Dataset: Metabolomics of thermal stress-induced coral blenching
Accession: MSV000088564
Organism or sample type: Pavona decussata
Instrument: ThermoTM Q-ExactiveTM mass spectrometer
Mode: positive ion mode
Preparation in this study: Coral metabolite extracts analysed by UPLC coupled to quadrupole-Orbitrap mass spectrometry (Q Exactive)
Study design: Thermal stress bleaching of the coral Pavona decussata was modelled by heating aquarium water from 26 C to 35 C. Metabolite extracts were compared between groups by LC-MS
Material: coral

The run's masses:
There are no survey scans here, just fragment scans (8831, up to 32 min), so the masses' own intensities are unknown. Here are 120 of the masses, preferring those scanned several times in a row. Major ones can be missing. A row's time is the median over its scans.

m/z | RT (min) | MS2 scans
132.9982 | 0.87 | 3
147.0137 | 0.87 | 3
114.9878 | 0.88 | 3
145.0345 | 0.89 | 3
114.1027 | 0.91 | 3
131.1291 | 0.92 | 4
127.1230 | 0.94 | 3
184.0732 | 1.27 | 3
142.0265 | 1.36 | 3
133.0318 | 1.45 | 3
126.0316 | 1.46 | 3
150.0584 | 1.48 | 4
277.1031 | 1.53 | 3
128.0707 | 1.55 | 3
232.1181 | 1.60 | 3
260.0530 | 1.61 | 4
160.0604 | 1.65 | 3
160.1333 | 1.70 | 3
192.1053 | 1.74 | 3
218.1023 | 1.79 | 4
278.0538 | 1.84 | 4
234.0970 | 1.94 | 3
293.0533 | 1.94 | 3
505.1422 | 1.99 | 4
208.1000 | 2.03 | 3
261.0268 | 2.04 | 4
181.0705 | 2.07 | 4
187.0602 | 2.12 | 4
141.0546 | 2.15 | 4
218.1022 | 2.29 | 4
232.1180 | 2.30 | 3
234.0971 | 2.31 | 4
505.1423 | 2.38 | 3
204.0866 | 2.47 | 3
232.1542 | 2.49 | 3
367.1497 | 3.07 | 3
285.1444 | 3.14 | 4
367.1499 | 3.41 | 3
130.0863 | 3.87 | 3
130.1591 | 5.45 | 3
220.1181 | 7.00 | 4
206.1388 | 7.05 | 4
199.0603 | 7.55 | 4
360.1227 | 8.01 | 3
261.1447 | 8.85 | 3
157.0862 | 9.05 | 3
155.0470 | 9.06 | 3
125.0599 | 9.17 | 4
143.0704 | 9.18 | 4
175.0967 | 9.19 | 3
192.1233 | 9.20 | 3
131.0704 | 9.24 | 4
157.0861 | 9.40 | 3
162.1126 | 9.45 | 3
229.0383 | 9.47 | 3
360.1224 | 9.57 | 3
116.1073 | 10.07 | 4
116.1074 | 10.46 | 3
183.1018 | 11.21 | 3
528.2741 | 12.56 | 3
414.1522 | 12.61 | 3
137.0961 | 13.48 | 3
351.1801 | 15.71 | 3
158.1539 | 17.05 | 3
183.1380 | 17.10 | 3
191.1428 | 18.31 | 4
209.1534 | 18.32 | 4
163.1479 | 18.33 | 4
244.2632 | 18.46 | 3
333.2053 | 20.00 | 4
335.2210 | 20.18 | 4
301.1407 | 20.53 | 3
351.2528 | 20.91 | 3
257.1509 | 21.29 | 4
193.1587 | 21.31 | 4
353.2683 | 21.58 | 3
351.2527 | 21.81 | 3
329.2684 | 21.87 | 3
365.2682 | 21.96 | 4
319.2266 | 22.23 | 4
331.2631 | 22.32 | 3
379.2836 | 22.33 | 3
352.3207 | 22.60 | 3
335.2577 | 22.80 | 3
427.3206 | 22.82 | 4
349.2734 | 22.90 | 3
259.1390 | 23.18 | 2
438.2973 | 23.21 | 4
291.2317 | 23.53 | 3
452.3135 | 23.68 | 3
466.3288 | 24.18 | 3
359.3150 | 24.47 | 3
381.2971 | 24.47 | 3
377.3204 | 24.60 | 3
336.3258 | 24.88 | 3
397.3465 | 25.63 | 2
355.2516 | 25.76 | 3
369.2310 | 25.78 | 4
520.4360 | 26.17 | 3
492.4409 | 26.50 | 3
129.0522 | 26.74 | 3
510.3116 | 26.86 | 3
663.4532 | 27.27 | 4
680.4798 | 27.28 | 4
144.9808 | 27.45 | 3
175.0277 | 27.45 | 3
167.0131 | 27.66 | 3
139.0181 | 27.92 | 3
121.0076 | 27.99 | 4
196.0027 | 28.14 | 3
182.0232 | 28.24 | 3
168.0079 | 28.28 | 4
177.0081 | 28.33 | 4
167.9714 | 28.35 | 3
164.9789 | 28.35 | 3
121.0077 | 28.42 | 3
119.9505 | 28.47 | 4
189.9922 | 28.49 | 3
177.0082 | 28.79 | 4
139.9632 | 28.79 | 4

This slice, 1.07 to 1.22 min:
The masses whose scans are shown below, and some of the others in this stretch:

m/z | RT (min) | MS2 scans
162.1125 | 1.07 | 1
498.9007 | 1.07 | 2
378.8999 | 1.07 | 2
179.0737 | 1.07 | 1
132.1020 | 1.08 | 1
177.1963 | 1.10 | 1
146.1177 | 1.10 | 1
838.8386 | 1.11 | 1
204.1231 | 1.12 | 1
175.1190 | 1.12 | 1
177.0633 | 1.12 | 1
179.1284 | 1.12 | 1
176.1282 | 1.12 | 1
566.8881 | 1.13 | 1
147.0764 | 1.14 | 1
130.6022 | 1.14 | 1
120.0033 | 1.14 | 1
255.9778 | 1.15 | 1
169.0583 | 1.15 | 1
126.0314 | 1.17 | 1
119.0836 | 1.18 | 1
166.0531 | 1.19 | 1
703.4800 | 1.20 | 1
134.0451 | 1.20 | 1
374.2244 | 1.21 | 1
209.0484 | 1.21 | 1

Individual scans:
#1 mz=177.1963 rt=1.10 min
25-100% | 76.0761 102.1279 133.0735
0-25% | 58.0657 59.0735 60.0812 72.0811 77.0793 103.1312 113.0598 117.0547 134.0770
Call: Low-mass fragments fit 102.1279 C6H16N+, 76.0761 C3H10NO+.

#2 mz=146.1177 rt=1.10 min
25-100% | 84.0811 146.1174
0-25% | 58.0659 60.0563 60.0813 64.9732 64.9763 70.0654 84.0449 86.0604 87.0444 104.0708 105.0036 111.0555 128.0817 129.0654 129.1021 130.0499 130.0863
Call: The ion is C7H16NO2+. Confidence 1.00.
Annotated peaks: m/z 146.1174 precursor; m/z 130.0863 C6H12NO2+ loss of CH4; m/z 104.0708 C4H10NO2+ loss of C3H6; m/z 87.0444 C4H7O2+ loss of C3H9N; m/z 86.0604 C4H8NO+ loss of C3H8O; m/z 84.0811 C5H10N+ loss of C2H6O2; m/z 84.0449 C4H6NO+; m/z 60.0813 C3H10N+ loss of C4H6O2; m/z 58.0659 C3H8N+ loss of C4H8O2

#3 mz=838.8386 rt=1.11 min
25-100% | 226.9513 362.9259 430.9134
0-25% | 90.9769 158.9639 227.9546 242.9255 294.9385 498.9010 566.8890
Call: Reads as salt cluster ion. A better scan would help confirm this. Confidence 0.88.

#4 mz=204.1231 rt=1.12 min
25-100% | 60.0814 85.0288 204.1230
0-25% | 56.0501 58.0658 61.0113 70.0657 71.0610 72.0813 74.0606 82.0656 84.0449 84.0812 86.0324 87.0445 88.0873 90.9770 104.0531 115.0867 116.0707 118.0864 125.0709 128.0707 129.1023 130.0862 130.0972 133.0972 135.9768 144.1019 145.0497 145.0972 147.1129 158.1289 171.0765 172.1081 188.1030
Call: The ion is C9H18NO4+. Confidence 1.00.
Structure candidates for C9H18NO4 [M]+, most likely first: Acetylcarnitine, CC(=O)OC(CC(=O)O)C[N+](C)(C)C: 28%; something else: 72%
Annotated peaks: m/z 204.1230 precursor; m/z 145.0497 C6H9O4+ loss of C3H9N; m/z 144.1019 C7H14NO2+ loss of C2H4O2; m/z 130.0862 C6H12NO2+ loss of C3H6O2; m/z 128.0707 C6H10NO2+ loss of C3H8O2; m/z 118.0864 C5H12NO2+ loss of C4H6O2; m/z 116.0707 C5H10NO2+ loss of C4H8O2; m/z 87.0445 C4H7O2+; m/z 85.0288 C4H5O2+; m/z 84.0812 C5H10N+; m/z 84.0449 C4H6NO+; m/z 72.0813 C4H10N+; m/z 70.0657 C4H8N+; m/z 60.0814 C3H10N+; m/z 58.0658 C3H8N+; m/z 56.0501 C3H6N+

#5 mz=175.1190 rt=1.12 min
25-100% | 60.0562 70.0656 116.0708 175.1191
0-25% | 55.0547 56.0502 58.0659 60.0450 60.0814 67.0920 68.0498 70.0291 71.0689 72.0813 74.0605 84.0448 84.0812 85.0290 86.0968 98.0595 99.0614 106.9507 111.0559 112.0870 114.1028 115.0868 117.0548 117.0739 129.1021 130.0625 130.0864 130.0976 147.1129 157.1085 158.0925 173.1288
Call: Level 3: C6H14N4O2 | [M+H]+ | Arginine or isomer | N=C(N)NCCCC(N)C(=O)O. Compound class: Carboxylic acids and derivatives.
Annotated peaks: m/z 175.1191 precursor; m/z 158.0925 C6H12N3O2+ loss of NH3; m/z 157.1085 C6H13N4O+ loss of H2O; m/z 130.0976 C5H12N3O+ loss of CH3NO; m/z 116.0708 C5H10NO2+ loss of CH5N3; m/z 115.0868 C5H11N2O+ loss of CH4N2O; m/z 114.1028 C5H12N3+ loss of CH3NO2; m/z 112.0870 C5H10N3+ loss of CH5NO2; m/z 72.0813 C4H10N+; m/z 70.0656 C4H8N+

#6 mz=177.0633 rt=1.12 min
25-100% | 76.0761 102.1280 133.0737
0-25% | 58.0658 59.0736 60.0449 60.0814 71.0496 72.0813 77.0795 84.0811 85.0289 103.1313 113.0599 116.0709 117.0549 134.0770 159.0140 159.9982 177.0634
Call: Losses from the precursor: CO2 to 133.0737. Low-mass fragments fit 117.0549 C5H9O3+, 58.0658 C3H8N+.

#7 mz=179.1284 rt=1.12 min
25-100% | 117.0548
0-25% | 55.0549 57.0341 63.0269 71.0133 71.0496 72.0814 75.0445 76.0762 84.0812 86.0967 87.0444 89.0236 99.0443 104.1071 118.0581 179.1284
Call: Ion C8H19O4+, likely [M+H]+ of C8H18O4; structure open. Confidence 0.86.
Annotated peaks: m/z 179.1284 precursor; m/z 117.0548 C5H9O3+; m/z 99.0443 C5H7O2+; m/z 75.0445 C3H7O2+; m/z 57.0341 C3H5O+; m/z 55.0549 C4H7+

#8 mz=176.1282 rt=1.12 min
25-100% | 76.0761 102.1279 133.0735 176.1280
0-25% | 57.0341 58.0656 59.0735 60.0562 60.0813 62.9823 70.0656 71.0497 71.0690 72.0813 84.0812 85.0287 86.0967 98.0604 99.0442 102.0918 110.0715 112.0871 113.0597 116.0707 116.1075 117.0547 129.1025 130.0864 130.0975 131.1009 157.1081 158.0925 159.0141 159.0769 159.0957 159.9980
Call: Ion C8H18NO3+, likely [M+H]+ of C8H17NO3; structure open. Confidence 0.77.
Annotated peaks: m/z 176.1280 precursor; m/z 117.0547 C5H9O3+ loss of C3H9N; m/z 116.0707 C5H10NO2+ loss of C3H8O; m/z 113.0597 C6H9O2+; m/z 102.1279 C6H16N+ loss of C2H2O3; m/z 85.0287 C4H5O2+; m/z 84.0812 C5H10N+ loss of C3H8O3; m/z 76.0761 C3H10NO+; m/z 70.0656 C4H8N+; m/z 60.0813 C3H10N+; m/z 58.0656 C3H8N+

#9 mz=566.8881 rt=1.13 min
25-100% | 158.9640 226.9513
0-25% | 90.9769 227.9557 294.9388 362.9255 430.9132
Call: Reads as salt cluster ion. Confidence 0.80.

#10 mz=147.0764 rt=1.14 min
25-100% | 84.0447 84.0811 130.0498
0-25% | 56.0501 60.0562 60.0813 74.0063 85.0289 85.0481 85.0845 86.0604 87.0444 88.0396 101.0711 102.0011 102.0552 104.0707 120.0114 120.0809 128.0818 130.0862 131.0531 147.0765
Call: [M+H]+ of C5H10N2O3, probably Glutamine, NC(=O)CCC(N)C(=O)O. Confidence 0.89. Likely class: Carboxylic acids and derivatives.
Structure candidates for C5H10N2O3 [M+H]+, most likely first: Glutamine, NC(=O)CCC(N)C(=O)O: 89%; something else: 11%
Annotated peaks: m/z 147.0765 precursor; m/z 130.0498 C5H8NO3+ loss of NH3; m/z 102.0552 C4H8NO2+ loss of CH3NO; m/z 101.0711 C4H9N2O+ loss of CH2O2; m/z 88.0396 C3H6NO2+ loss of C2H5NO; m/z 87.0444 C4H7O2+ loss of CH4N2O; m/z 84.0447 C4H6NO+ loss of CH5NO2; m/z 60.0813 C3H10N+ loss of C2HNO3

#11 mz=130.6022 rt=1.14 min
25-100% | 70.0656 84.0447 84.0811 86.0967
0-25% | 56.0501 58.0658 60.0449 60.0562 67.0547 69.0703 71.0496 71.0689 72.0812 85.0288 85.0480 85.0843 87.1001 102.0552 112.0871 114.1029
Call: No confident match or formula.

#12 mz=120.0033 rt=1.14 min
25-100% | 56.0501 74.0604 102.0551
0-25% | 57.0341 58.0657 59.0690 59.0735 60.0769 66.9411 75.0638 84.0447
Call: No confident match or formula.

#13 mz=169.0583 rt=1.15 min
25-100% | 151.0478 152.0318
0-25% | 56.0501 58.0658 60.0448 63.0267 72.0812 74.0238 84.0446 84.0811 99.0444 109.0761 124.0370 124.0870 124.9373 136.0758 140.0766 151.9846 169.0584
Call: Elutes with scan 10, and together they fit one molecule, C5H10N2O3, as [M+H]+ there and [M+Na]+ here. Best structure, with high confidence: Glutamine, NC(=O)CCC(N)C(=O)O (C5H10N2O3, [M+Na]+). Confidence 0.91. Likely class: Carboxylic acids and derivatives.
Structure candidates for C5H10N2O3 [M+Na]+, most likely first: Glutamine, NC(=O)CCC(N)C(=O)O: 91%; something else: 9%
Annotated peaks: m/z 169.0584 precursor; m/z 152.0318 C5H7NNaO3+ loss of NH3; m/z 151.0478 C5H8N2NaO2+ loss of H2O; m/z 124.0370 C4H7NNaO2+ loss of CH3NO

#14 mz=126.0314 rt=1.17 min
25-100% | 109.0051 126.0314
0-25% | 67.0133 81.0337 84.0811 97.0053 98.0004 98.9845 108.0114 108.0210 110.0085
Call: C2H8NO3P, seen as [M+H]+. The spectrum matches (2-aminoethyl)phosphonate, NCCP(=O)(O)O (MSI level 2). Compound class: Organic phosphonic acids and derivatives.
Annotated peaks: m/z 126.0314 precursor; m/z 109.0051 C2H6O3P+ loss of NH3; m/z 97.0053 CH6O3P+ loss of CH3N

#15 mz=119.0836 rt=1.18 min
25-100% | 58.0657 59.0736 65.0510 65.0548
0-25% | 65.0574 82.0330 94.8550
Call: Losses from the precursor: 3 H2O to 65.0510. Low-mass fragments fit 58.0657 C3H8N+.

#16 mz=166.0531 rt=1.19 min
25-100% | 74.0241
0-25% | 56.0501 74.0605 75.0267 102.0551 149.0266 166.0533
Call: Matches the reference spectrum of Methionine sulfoxide. Formula C5H11NO3S, ion [M+H]+, structure O=S(C)CCC(N)C(=O)O. Class: Carboxylic acids and derivatives.
Annotated peaks: m/z 166.0533 precursor; m/z 149.0266 C5H9O3S+ loss of NH3; m/z 102.0551 C4H8NO2+ (*CCC(N)C(=O)O); m/z 74.0605 C3H8NO+ loss of C2H4O2S; m/z 74.0241 C2H4NO2+ loss of C3H8OS; m/z 56.0501 C3H6N+

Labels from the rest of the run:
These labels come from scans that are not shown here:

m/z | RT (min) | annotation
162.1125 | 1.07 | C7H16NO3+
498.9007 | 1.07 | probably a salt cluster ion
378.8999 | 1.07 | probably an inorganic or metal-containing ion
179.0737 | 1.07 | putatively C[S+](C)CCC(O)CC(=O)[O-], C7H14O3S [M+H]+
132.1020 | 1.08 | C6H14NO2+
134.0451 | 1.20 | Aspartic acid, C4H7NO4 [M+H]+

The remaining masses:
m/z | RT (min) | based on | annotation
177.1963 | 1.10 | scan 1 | unassigned
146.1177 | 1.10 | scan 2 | C7H16NO2+
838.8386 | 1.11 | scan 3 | probably a salt cluster ion
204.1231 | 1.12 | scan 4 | C9H18NO4+
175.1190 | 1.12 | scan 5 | tentatively Arginine or an isomer, C6H14N4O2 [M+H]+
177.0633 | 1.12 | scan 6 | unassigned
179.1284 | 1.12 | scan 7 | probably C8H18O4 [M+H]+
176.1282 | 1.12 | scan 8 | probably C8H17NO3 [M+H]+
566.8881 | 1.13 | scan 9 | probably a salt cluster ion
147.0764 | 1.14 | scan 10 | likely Glutamine, C5H10N2O3 [M+H]+
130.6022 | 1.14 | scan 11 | unassigned
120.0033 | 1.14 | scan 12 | unassigned
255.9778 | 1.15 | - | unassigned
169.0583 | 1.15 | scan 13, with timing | probably [M+Na]+ of the molecule that gives 147.0764 (likely Glutamine)
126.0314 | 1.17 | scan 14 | putatively (2-aminoethyl)phosphonate, C2H8NO3P [M+H]+
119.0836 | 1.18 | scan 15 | unassigned
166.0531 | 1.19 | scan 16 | putatively Methionine sulfoxide, C5H11NO3S [M+H]+
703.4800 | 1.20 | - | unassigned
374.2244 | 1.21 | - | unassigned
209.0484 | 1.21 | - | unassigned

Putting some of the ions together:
- At 1.14 min, 2 masses probably come from one molecule, likely Glutamine (C5H10N2O3): 147.0764 [M+H]+ and 169.0583 [M+Na]+.